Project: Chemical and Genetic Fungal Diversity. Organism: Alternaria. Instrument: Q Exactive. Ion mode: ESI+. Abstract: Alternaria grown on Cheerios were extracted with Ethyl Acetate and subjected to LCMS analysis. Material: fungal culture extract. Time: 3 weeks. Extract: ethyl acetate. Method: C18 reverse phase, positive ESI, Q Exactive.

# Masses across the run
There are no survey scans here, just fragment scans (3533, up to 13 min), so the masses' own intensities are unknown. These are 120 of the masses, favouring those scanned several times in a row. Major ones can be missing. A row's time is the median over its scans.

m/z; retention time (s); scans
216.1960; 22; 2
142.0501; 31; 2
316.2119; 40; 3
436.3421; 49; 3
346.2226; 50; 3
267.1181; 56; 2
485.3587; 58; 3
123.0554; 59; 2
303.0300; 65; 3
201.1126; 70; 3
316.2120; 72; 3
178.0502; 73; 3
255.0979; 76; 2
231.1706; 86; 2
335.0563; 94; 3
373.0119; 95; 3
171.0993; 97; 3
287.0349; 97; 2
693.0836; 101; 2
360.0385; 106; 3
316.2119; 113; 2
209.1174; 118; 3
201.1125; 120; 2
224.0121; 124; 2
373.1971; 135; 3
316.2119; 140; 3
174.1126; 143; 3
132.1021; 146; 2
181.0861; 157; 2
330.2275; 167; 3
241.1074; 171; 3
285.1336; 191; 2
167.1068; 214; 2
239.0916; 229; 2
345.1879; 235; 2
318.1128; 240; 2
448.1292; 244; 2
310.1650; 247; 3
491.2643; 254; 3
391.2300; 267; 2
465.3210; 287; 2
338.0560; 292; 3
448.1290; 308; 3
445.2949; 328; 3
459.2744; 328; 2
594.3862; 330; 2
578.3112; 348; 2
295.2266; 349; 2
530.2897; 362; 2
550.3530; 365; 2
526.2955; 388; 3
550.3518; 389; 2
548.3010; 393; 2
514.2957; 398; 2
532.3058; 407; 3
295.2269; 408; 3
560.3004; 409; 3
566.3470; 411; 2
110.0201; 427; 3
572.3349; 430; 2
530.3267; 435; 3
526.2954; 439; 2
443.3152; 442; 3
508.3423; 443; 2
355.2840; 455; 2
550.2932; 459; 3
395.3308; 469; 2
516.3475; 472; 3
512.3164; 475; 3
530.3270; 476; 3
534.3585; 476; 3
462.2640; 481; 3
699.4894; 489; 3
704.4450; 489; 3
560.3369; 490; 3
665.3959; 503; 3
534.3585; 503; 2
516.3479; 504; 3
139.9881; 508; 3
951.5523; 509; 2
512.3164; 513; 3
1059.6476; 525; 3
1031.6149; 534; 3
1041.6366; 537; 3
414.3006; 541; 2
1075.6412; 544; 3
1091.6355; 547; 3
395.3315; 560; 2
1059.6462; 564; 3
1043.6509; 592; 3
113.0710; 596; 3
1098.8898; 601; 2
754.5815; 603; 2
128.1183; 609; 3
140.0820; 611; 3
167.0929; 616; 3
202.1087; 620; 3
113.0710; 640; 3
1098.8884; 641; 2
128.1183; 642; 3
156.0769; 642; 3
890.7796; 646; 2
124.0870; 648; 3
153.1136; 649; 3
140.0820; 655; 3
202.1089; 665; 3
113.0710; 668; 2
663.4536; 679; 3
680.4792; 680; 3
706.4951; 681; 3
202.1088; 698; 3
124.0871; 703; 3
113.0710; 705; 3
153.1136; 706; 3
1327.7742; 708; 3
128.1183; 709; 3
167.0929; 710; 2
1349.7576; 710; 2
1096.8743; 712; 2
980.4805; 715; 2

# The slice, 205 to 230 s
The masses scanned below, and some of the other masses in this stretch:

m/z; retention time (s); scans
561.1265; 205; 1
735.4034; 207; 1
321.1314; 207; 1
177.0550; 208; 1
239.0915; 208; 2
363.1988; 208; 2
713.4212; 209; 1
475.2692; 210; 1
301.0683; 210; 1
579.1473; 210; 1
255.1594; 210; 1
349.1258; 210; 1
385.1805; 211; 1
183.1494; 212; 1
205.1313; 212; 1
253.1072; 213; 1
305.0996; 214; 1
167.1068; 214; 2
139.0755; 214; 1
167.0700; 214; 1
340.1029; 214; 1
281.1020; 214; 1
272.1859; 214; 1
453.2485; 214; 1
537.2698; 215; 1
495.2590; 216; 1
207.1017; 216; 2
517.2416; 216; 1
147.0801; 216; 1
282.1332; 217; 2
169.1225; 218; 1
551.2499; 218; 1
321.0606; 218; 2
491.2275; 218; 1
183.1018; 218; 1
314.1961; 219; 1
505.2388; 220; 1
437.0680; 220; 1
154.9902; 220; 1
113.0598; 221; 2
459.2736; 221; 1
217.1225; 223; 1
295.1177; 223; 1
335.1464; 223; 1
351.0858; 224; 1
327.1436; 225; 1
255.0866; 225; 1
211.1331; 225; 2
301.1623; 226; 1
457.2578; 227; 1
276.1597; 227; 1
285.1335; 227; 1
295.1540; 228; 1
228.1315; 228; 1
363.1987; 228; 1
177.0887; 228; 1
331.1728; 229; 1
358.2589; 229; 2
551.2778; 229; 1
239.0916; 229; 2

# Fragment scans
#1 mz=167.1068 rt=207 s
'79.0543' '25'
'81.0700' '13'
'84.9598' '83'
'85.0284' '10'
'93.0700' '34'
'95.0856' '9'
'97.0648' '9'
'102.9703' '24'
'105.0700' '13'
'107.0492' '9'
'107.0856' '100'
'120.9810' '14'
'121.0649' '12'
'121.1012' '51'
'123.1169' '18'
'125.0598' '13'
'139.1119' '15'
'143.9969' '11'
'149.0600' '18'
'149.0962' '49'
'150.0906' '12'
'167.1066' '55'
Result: The ion is C10H15O2+. Confidence 1.00.
Peak formulas, by exact mass: m/z 79.0543 C6H7+ (C4H8O2 lost); m/z 81.0700 C6H9+ (C4H6O2 lost); m/z 85.0284 C4H5O2+ (C6H10 lost); m/z 93.0700 C7H9+ (C3H6O2 lost); m/z 95.0856 C7H11+ (C3H4O2 lost); m/z 97.0648 C6H9O+ (C4H6O lost); m/z 105.0700 C8H9+ (C2H6O2 lost); m/z 107.0492 C7H7O+ (C3H8O lost); m/z 107.0856 C8H11+ (C2H4O2 lost); m/z 121.0649 C8H9O+ (C2H6O lost); m/z 123.1169 C9H15+ (CO2 lost); m/z 125.0598 C7H9O2+ (C3H6 lost); m/z 139.1119 C9H15O+ (CO lost); m/z 149.0962 C10H13O+ (H2O lost); m/z 167.1066 precursor

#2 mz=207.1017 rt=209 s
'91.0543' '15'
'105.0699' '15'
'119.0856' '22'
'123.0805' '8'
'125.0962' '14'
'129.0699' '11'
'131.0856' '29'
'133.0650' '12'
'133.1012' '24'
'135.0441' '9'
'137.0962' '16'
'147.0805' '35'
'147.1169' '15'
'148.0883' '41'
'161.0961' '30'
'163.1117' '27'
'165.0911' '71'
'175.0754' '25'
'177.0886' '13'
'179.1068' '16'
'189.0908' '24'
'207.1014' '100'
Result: The ion is C12H15O3+. Confidence 0.99.
Peak formulas, by exact mass: m/z 91.0543 C7H7+ (C5H8O3 lost); m/z 105.0699 C8H9+ (C4H6O3 lost); m/z 119.0856 C9H11+ (C3H4O3 lost); m/z 123.0805 C8H11O+ (C4H4O2 lost); m/z 125.0962 C8H13O+ (C4H2O2 lost); m/z 129.0699 C10H9+ (C2H6O3 lost); m/z 131.0856 C10H11+ (C2H4O3 lost); m/z 133.0650 C9H9O+ (C3H6O2 lost); m/z 133.1012 C10H13+ (C2H2O3 lost); m/z 135.0441 C8H7O2+ (C4H8O lost); m/z 137.0962 C9H13O+ (C3H2O2 lost); m/z 147.0805 C10H11O+ (C2H4O2 lost); m/z 148.0883 C10H12O+•; m/z 161.0961 C11H13O+ (CH2O2 lost); m/z 163.1117 C11H15O+ (CO2 lost); m/z 165.0911 C10H13O2+ (C2H2O lost); m/z 175.0754 C11H11O2+ (CH4O lost); m/z 179.1068 C11H15O2+ (CO lost); m/z 189.0908 C12H13O2+ (H2O lost); m/z 207.1014 precursor

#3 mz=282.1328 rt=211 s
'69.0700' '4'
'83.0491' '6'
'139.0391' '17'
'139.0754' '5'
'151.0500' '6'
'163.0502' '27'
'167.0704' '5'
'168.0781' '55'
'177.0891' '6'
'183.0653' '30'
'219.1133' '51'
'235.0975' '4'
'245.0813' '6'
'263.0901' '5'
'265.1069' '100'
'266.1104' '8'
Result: Neutral losses: NH3 to 265.1069. Low-mass fragments fit 139.0391 C7H7O3+, 83.0491 C5H7O+. No confident formula. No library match.

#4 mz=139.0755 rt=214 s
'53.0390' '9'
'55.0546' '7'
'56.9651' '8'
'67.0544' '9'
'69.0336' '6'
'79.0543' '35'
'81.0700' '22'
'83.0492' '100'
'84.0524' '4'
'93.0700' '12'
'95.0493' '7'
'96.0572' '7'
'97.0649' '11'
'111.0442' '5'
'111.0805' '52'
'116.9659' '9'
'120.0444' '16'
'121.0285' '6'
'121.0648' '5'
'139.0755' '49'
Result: The ion is C8H11O2+. Confidence 1.00.
Peak formulas, by exact mass: m/z 53.0390 C4H5+ (C4H6O2 lost); m/z 55.0546 C4H7+ (C4H4O2 lost); m/z 67.0544 C5H7+ (C3H4O2 lost); m/z 69.0336 C4H5O+ (C4H6O lost); m/z 79.0543 C6H7+ (C2H4O2 lost); m/z 81.0700 C6H9+ (C2H2O2 lost); m/z 83.0492 C5H7O+ (C3H4O lost); m/z 93.0700 C7H9+ (CH2O2 lost); m/z 95.0493 C6H7O+ (C2H4O lost); m/z 97.0649 C6H9O+ (C2H2O lost); m/z 111.0442 C6H7O2+ (C2H4 lost); m/z 111.0805 C7H11O+ (CO lost); m/z 121.0648 C8H9O+ (H2O lost); m/z 139.0755 precursor

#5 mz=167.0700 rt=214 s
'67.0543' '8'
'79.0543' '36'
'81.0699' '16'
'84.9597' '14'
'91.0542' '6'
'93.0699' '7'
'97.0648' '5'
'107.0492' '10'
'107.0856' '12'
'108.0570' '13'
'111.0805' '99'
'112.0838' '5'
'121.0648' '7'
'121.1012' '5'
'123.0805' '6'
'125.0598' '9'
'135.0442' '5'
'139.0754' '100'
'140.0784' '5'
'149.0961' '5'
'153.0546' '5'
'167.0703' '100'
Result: Level 3: related to the [M+H]+ ion of 4-Methylcatechol, Cc1ccc(O)c(O)c1, with +C2H2O (+42.0106 Da). Formula C9H10O3, [M+H]+. The link is tentative.
Peak formulas, by exact mass: m/z 67.0543 C5H7+ (C4H4O3 lost); m/z 79.0543 C6H7+ (C3H4O3 lost); m/z 81.0699 C6H9+ (C3H2O3 lost); m/z 97.0648 C6H9O+ (C3H2O2 lost); m/z 107.0492 C7H7O+ (C2H4O2 lost); m/z 111.0805 C7H11O+ (C2O2 lost); m/z 121.0648 C8H9O+ (CH2O2 lost); m/z 123.0805 C8H11O+ (CO2 lost); m/z 125.0598 C7H9O2+ (C2H2O lost); m/z 139.0754 C8H11O2+ (CO lost); m/z 167.0703 precursor

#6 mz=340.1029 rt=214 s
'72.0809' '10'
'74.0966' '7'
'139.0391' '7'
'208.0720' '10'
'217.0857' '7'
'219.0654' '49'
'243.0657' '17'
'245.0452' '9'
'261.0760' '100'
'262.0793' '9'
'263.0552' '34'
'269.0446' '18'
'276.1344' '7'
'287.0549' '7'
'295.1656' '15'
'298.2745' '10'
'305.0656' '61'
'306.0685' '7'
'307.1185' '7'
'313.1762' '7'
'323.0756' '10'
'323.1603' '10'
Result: The ion is C15H18NO8+. Confidence 1.00.
Peak formulas, by exact mass: m/z 139.0391 C7H7O3+; m/z 217.0857 C13H13O3+ (C2H5NO5 lost); m/z 219.0654 C12H11O4+ (C3H7NO4 lost); m/z 243.0657 C14H11O4+; m/z 245.0452 C13H9O5+; m/z 261.0760 C14H13O5+ (CH5NO3 lost); m/z 263.0552 C13H11O6+ (C2H7NO2 lost); m/z 269.0446 C15H9O5+; m/z 287.0549 C15H11O6+ (2 H2O + NH3 lost); m/z 305.0656 C15H13O7+ (H2O + NH3 lost); m/z 323.0756 C15H15O8+ (NH3 lost)

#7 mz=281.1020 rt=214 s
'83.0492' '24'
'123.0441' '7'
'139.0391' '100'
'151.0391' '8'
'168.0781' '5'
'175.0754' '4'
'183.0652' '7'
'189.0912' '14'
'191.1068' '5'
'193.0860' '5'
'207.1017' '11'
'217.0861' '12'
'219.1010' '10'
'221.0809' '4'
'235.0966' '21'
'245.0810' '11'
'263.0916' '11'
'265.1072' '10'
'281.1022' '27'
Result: Likely formula C14H16O6 ([M+H]+, ion C14H17O6+). Confidence 0.98.
Peak formulas, by exact mass: m/z 83.0492 C5H7O+ (C9H10O5 lost); m/z 123.0441 C7H7O2+ (C7H10O4 lost); m/z 139.0391 C7H7O3+ (C7H10O3 lost); m/z 151.0391 C8H7O3+ (C6H10O3 lost); m/z 175.0754 C11H11O2+ (C3H6O4 lost); m/z 183.0652 C9H11O4+ (C5H6O2 lost); m/z 189.0912 C12H13O2+ (C2H4O4 lost); m/z 191.1068 C12H15O2+ (C2H2O4 lost); m/z 193.0860 C11H13O3+ (C3H4O3 lost); m/z 207.1017 C12H15O3+ (C2H2O3 lost); m/z 217.0861 C13H13O3+ (CH2O2 + H2O lost); m/z 219.1010 C13H15O3+ (CH2O3 lost); m/z 221.0809 C12H13O4+ (C2H4O2 lost); m/z 235.0966 C13H15O4+ (CH2O2 lost); m/z 245.0810 C14H13O4+ (2 H2O lost); m/z 263.0916 C14H15O5+ (H2O lost); m/z 281.1022 precursor

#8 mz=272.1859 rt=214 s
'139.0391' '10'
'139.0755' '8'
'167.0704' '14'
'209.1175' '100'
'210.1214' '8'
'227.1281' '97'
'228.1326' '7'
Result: Likely formula C14H22O4 ([M+NH4]+, ion C14H26NO4+). Confidence 0.95.
Peak formulas, by exact mass: m/z 139.0391 C7H7O3+; m/z 139.0755 C8H11O2+ (C6H15NO2 lost); m/z 209.1175 C12H17O3+; m/z 227.1281 C12H19O4+ (C2H7N lost)

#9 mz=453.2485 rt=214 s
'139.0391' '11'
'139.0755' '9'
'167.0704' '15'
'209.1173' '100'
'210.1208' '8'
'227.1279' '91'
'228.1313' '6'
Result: The ion is C24H37O8+. Confidence 0.99.
Peak formulas, by exact mass: m/z 139.0391 C7H7O3+; m/z 139.0755 C8H11O2+; m/z 167.0704 C9H11O3+; m/z 209.1173 C12H17O3+; m/z 227.1279 C12H19O4+

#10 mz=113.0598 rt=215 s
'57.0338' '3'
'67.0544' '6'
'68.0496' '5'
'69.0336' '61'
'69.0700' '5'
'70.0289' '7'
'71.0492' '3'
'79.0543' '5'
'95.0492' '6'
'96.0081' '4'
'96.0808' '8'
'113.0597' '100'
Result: The ion is C6H9O2+. Confidence 1.00.
Structure candidates for C6H10O3 [M+H-H2O]+, most likely first: (Hydroxyethyl)methacrylate, C=C(C)C(=O)OCCO, p=39%; none of these, p=61%
Peak formulas, by exact mass: m/z 57.0338 C3H5O+ (C3H4O lost); m/z 67.0544 C5H7+ (CH2O2 lost); m/z 69.0336 C4H5O+ (C2H4O lost); m/z 69.0700 C5H9+ (CO2 lost); m/z 71.0492 C4H7O+ (C2H2O lost); m/z 95.0492 C6H7O+ (H2O lost); m/z 113.0597 precursor

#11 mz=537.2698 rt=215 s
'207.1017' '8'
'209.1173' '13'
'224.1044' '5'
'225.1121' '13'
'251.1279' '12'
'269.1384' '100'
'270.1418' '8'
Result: The ion is C28H41O10+. Confidence 0.99. Class: Pyrans.
Peak formulas, by exact mass: m/z 207.1017 C12H15O3+; m/z 209.1173 C12H17O3+; m/z 225.1121 C12H17O4+; m/z 251.1279 C14H19O4+; m/z 269.1384 C14H21O5+

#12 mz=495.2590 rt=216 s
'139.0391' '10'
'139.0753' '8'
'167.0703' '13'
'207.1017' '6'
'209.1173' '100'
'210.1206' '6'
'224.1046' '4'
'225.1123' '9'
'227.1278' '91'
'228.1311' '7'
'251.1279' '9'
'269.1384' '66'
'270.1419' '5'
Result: Ranked ion formulas (unconfirmed): C26H39O9+, score 0.80. Under C26H39O9+: fragment formulas: 269.1384 C14H21O5+, 251.1279 C14H19O4+, 227.1278 C12H19O4+, 225.1123 C12H17O4+, 209.1173 C12H17O3+, 207.1017 C12H15O3+, 167.0703 C9H11O3+, 139.0753 C8H11O2+, 139.0391 C7H7O3+. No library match.

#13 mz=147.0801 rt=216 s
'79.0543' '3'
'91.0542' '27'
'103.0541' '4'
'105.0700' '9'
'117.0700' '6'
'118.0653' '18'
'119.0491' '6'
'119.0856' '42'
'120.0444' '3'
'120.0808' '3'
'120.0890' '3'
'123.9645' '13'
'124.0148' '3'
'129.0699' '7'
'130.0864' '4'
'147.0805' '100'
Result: The ion is C10H11O+. Confidence 1.00.
Peak formulas, by exact mass: m/z 79.0543 C6H7+ (C4H4O lost); m/z 91.0542 C7H7+ (C3H4O lost); m/z 103.0541 C8H7+ (C2H4O lost); m/z 105.0700 C8H9+ (C2H2O lost); m/z 117.0700 C9H9+ (CH2O lost); m/z 119.0491 C8H7O+ (C2H4 lost); m/z 119.0856 C9H11+ (CO lost); m/z 129.0699 C10H9+ (H2O lost); m/z 147.0805 precursor

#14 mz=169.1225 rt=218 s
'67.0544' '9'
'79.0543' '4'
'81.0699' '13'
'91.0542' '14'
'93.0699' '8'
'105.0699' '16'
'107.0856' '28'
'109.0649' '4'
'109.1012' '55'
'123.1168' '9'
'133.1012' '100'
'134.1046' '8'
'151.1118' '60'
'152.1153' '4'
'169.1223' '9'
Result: The ion is C10H17O2+. Confidence 1.00. Class: Lactones.
Peak formulas, by exact mass: m/z 67.0544 C5H7+ (C5H10O2 lost); m/z 79.0543 C6H7+ (C4H10O2 lost); m/z 81.0699 C6H9+ (C4H8O2 lost); m/z 91.0542 C7H7+; m/z 93.0699 C7H9+ (C3H8O2 lost); m/z 105.0699 C8H9+; m/z 107.0856 C8H11+ (C2H6O2 lost); m/z 109.0649 C7H9O+ (C3H8O lost); m/z 109.1012 C8H13+ (C2H4O2 lost); m/z 123.1168 C9H15+ (CH2O2 lost); m/z 133.1012 C10H13+ (2 H2O lost); m/z 151.1118 C10H15O+ (H2O lost); m/z 169.1223 precursor

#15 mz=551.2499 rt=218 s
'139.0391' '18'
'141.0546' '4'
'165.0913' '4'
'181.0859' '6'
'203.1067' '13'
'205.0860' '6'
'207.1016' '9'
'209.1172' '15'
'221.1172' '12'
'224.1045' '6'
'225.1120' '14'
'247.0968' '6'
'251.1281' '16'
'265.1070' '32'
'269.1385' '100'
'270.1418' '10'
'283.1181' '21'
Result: Ion formula probably C28H39O11+. Confidence 0.77.
Peak formulas, by exact mass: m/z 139.0391 C7H7O3+; m/z 141.0546 C7H9O3+; m/z 165.0913 C10H13O2+; m/z 181.0859 C10H13O3+; m/z 203.1067 C13H15O2+; m/z 205.0860 C12H13O3+; m/z 207.1016 C12H15O3+; m/z 209.1172 C12H17O3+; m/z 221.1172 C13H17O3+; m/z 225.1120 C12H17O4+; m/z 247.0968 C14H15O4+; m/z 251.1281 C14H19O4+; m/z 265.1070 C14H17O5+; m/z 269.1385 C14H21O5+; m/z 283.1181 C14H19O6+

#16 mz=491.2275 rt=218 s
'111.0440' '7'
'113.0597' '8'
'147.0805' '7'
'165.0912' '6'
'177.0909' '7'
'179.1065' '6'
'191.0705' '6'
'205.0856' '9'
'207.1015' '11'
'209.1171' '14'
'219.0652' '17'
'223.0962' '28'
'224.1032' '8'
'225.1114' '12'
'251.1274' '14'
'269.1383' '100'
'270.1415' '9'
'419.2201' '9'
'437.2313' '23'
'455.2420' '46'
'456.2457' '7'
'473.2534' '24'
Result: Ion formula probably C26H35O9+. Confidence 0.63.
Peak formulas, by exact mass: m/z 111.0440 C6H7O2+; m/z 113.0597 C6H9O2+; m/z 147.0805 C10H11O+; m/z 165.0912 C10H13O2+; m/z 177.0909 C11H13O2+; m/z 179.1065 C11H15O2+; m/z 191.0705 C11H11O3+; m/z 205.0856 C12H13O3+; m/z 207.1015 C12H15O3+; m/z 209.1171 C12H17O3+; m/z 219.0652 C12H11O4+; m/z 223.0962 C12H15O4+; m/z 225.1114 C12H17O4+; m/z 251.1274 C14H19O4+; m/z 269.1383 C14H21O5+

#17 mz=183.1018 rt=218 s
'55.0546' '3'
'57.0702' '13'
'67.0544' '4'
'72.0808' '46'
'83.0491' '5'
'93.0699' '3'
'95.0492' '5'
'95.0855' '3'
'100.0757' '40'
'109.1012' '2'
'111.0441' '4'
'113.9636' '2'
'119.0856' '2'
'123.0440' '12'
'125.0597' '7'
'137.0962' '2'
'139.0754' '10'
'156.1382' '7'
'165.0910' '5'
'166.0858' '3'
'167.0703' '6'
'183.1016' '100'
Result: The ion is C10H15O3+.

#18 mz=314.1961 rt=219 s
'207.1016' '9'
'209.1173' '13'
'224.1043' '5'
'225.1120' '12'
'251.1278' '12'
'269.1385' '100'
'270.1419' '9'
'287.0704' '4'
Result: The ion is C16H28NO5+. Confidence 0.96.
Peak formulas, by exact mass: m/z 209.1173 C12H17O3+ (C4H11NO2 lost); m/z 225.1120 C12H17O4+ (C4H11NO lost); m/z 251.1278 C14H19O4+; m/z 269.1385 C14H21O5+ (C2H7N lost)

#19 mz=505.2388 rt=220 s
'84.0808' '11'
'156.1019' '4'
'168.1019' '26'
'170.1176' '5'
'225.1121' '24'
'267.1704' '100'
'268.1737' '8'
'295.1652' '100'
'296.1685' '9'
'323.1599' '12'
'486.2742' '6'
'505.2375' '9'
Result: Ranked ion formulas (unconfirmed): C22H37N2O11+, score 0.86. Top candidate: [M+H]+ of C22H36N2O11. Under C22H37N2O11+: assigned ions: 323.1599 C16H23N2O5+, 295.1652 C15H23N2O4+, 267.1704 C14H23N2O3+, 225.1121 C12H17O4+, 170.1176 C9H16NO2+, 168.1019 C9H14NO2+, 156.1019 C8H14NO2+, 84.0808 C5H10N+. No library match.

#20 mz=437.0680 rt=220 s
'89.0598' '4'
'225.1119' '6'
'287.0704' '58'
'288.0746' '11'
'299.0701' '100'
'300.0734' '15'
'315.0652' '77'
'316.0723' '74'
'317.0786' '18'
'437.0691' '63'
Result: Ranked ion formulas (unconfirmed): C15H21N2O9S2+, score 0.30. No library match.

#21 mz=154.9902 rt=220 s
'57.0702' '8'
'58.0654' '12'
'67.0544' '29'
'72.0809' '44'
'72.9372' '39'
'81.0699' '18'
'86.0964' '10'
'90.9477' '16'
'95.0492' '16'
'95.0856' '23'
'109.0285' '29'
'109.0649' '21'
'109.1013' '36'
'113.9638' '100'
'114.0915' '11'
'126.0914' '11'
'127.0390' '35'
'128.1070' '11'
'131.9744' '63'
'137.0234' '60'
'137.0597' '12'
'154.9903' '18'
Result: Probably not a sample metabolite as such: iron adduct ion, FeC4H7N2O+. Confidence 0.93.

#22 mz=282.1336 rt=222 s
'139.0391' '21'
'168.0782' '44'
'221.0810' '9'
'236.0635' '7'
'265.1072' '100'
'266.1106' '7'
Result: Likely formula C14H16O5 ([M+NH4]+, ion C14H20NO5+). Confidence 0.97.
Structure candidates for C14H16O5 [M+NH4]+, most likely first: COc1cc(C(C)C2OC(=O)C=C2C)oc(=O)c1C, p=48%; Infectopyrone, COc1cc(C(C)=CC(C)=CC(=O)O)oc(=O)c1C, p=3%; none of these, p=49%
Peak formulas, by exact mass: m/z 139.0391 C7H7O3+ (C7H13NO2 lost); m/z 168.0782 C9H12O3+•; m/z 221.0810 C12H13O4+ (C2H7NO lost); m/z 265.1072 C14H17O5+ (NH3 lost)

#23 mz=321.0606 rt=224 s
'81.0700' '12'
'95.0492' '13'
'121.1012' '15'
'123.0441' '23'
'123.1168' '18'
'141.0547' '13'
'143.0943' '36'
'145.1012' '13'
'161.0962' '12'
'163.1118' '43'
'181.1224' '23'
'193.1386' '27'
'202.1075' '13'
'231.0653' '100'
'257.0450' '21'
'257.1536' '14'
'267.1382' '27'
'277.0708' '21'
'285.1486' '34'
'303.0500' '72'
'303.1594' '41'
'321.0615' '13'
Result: Tentatively alternarian acid, COc1cc(O)c(C(=O)O)c(-c2c(C)cc(C(=O)O)oc2=O)c1 or a related isomer (C15H12O8, [M+H]+).

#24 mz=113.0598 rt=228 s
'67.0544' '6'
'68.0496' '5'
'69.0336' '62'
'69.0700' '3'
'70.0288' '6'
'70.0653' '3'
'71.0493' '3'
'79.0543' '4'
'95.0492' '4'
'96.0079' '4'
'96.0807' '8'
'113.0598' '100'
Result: The ion is C6H9O2+. Confidence 1.00.
Structure candidates for C6H10O3 [M+H-H2O]+, most likely first: (Hydroxyethyl)methacrylate, C=C(C)C(=O)OCCO, p=39%; none of these, p=61%
Peak formulas, by exact mass: m/z 67.0544 C5H7+ (CH2O2 lost); m/z 69.0336 C4H5O+ (C2H4O lost); m/z 69.0700 C5H9+ (CO2 lost); m/z 71.0493 C4H7O+ (C2H2O lost); m/z 95.0492 C6H7O+ (H2O lost); m/z 113.0598 precursor

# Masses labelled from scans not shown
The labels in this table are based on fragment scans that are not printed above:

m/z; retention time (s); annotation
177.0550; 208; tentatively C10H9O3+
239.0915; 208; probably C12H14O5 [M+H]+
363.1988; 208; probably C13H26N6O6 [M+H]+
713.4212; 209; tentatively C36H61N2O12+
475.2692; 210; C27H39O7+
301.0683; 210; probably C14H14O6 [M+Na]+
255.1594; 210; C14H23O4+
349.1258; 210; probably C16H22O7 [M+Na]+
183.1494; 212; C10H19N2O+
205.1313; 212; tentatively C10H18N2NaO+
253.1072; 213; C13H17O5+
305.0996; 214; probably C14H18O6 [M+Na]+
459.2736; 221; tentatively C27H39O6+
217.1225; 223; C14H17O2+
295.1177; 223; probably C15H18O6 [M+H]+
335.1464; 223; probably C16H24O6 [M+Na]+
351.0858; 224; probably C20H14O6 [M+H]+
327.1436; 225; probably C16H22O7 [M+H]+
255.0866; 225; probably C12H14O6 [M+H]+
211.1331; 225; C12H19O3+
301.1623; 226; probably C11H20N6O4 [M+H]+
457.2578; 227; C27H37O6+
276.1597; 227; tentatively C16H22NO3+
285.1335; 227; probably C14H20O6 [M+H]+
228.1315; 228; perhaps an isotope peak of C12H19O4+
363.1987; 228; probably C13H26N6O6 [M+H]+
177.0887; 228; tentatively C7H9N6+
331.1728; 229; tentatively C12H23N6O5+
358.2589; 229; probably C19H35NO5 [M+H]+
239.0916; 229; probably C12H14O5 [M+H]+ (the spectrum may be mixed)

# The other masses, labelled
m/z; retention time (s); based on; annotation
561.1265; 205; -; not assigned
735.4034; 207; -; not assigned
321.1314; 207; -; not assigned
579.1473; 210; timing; probably [2M+Na]+ of the molecule that gives 301.0683 (C14H14O6)
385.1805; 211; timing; probably [M+Na]+ of the molecule that gives 363.1988 (C13H26N6O6)
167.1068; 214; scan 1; C10H15O2+
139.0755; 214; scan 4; C8H11O2+
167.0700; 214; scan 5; probably C9H10O3 [M+H]+
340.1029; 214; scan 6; C15H18NO8+
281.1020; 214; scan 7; probably C14H16O6 [M+H]+
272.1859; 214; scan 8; probably C14H22O4 [M+NH4]+
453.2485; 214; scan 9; C24H37O8+
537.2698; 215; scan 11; C28H41O10+
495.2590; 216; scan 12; not assigned
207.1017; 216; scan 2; C12H15O3+
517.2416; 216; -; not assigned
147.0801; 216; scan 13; C10H11O+
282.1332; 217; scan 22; probably C14H16O5 [M+NH4]+
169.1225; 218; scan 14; C10H17O2+
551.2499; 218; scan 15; tentatively C28H39O11+
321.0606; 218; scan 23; tentatively alternarian acid or an isomer, C15H12O8 [M+H]+
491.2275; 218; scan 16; tentatively C26H35O9+
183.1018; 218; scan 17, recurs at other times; probably C10H15O3+ (perhaps background, or a peak's tail)
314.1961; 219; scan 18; C16H28NO5+
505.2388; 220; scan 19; not assigned
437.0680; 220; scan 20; not assigned
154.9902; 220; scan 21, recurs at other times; probably an iron adduct ion (perhaps background, or a peak's tail)
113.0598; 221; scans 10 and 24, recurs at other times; C6H9O2+ (perhaps background, or a peak's tail)
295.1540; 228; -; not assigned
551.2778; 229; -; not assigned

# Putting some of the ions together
- At 208 s, 2 masses probably come from one molecule, C13H26N6O6: 363.1988 [M+H]+ and 385.1805 [M+Na]+.
- At 210 s, 2 masses probably come from one molecule, C14H14O6: 301.0683 [M+Na]+ and 579.1473 [2M+Na]+.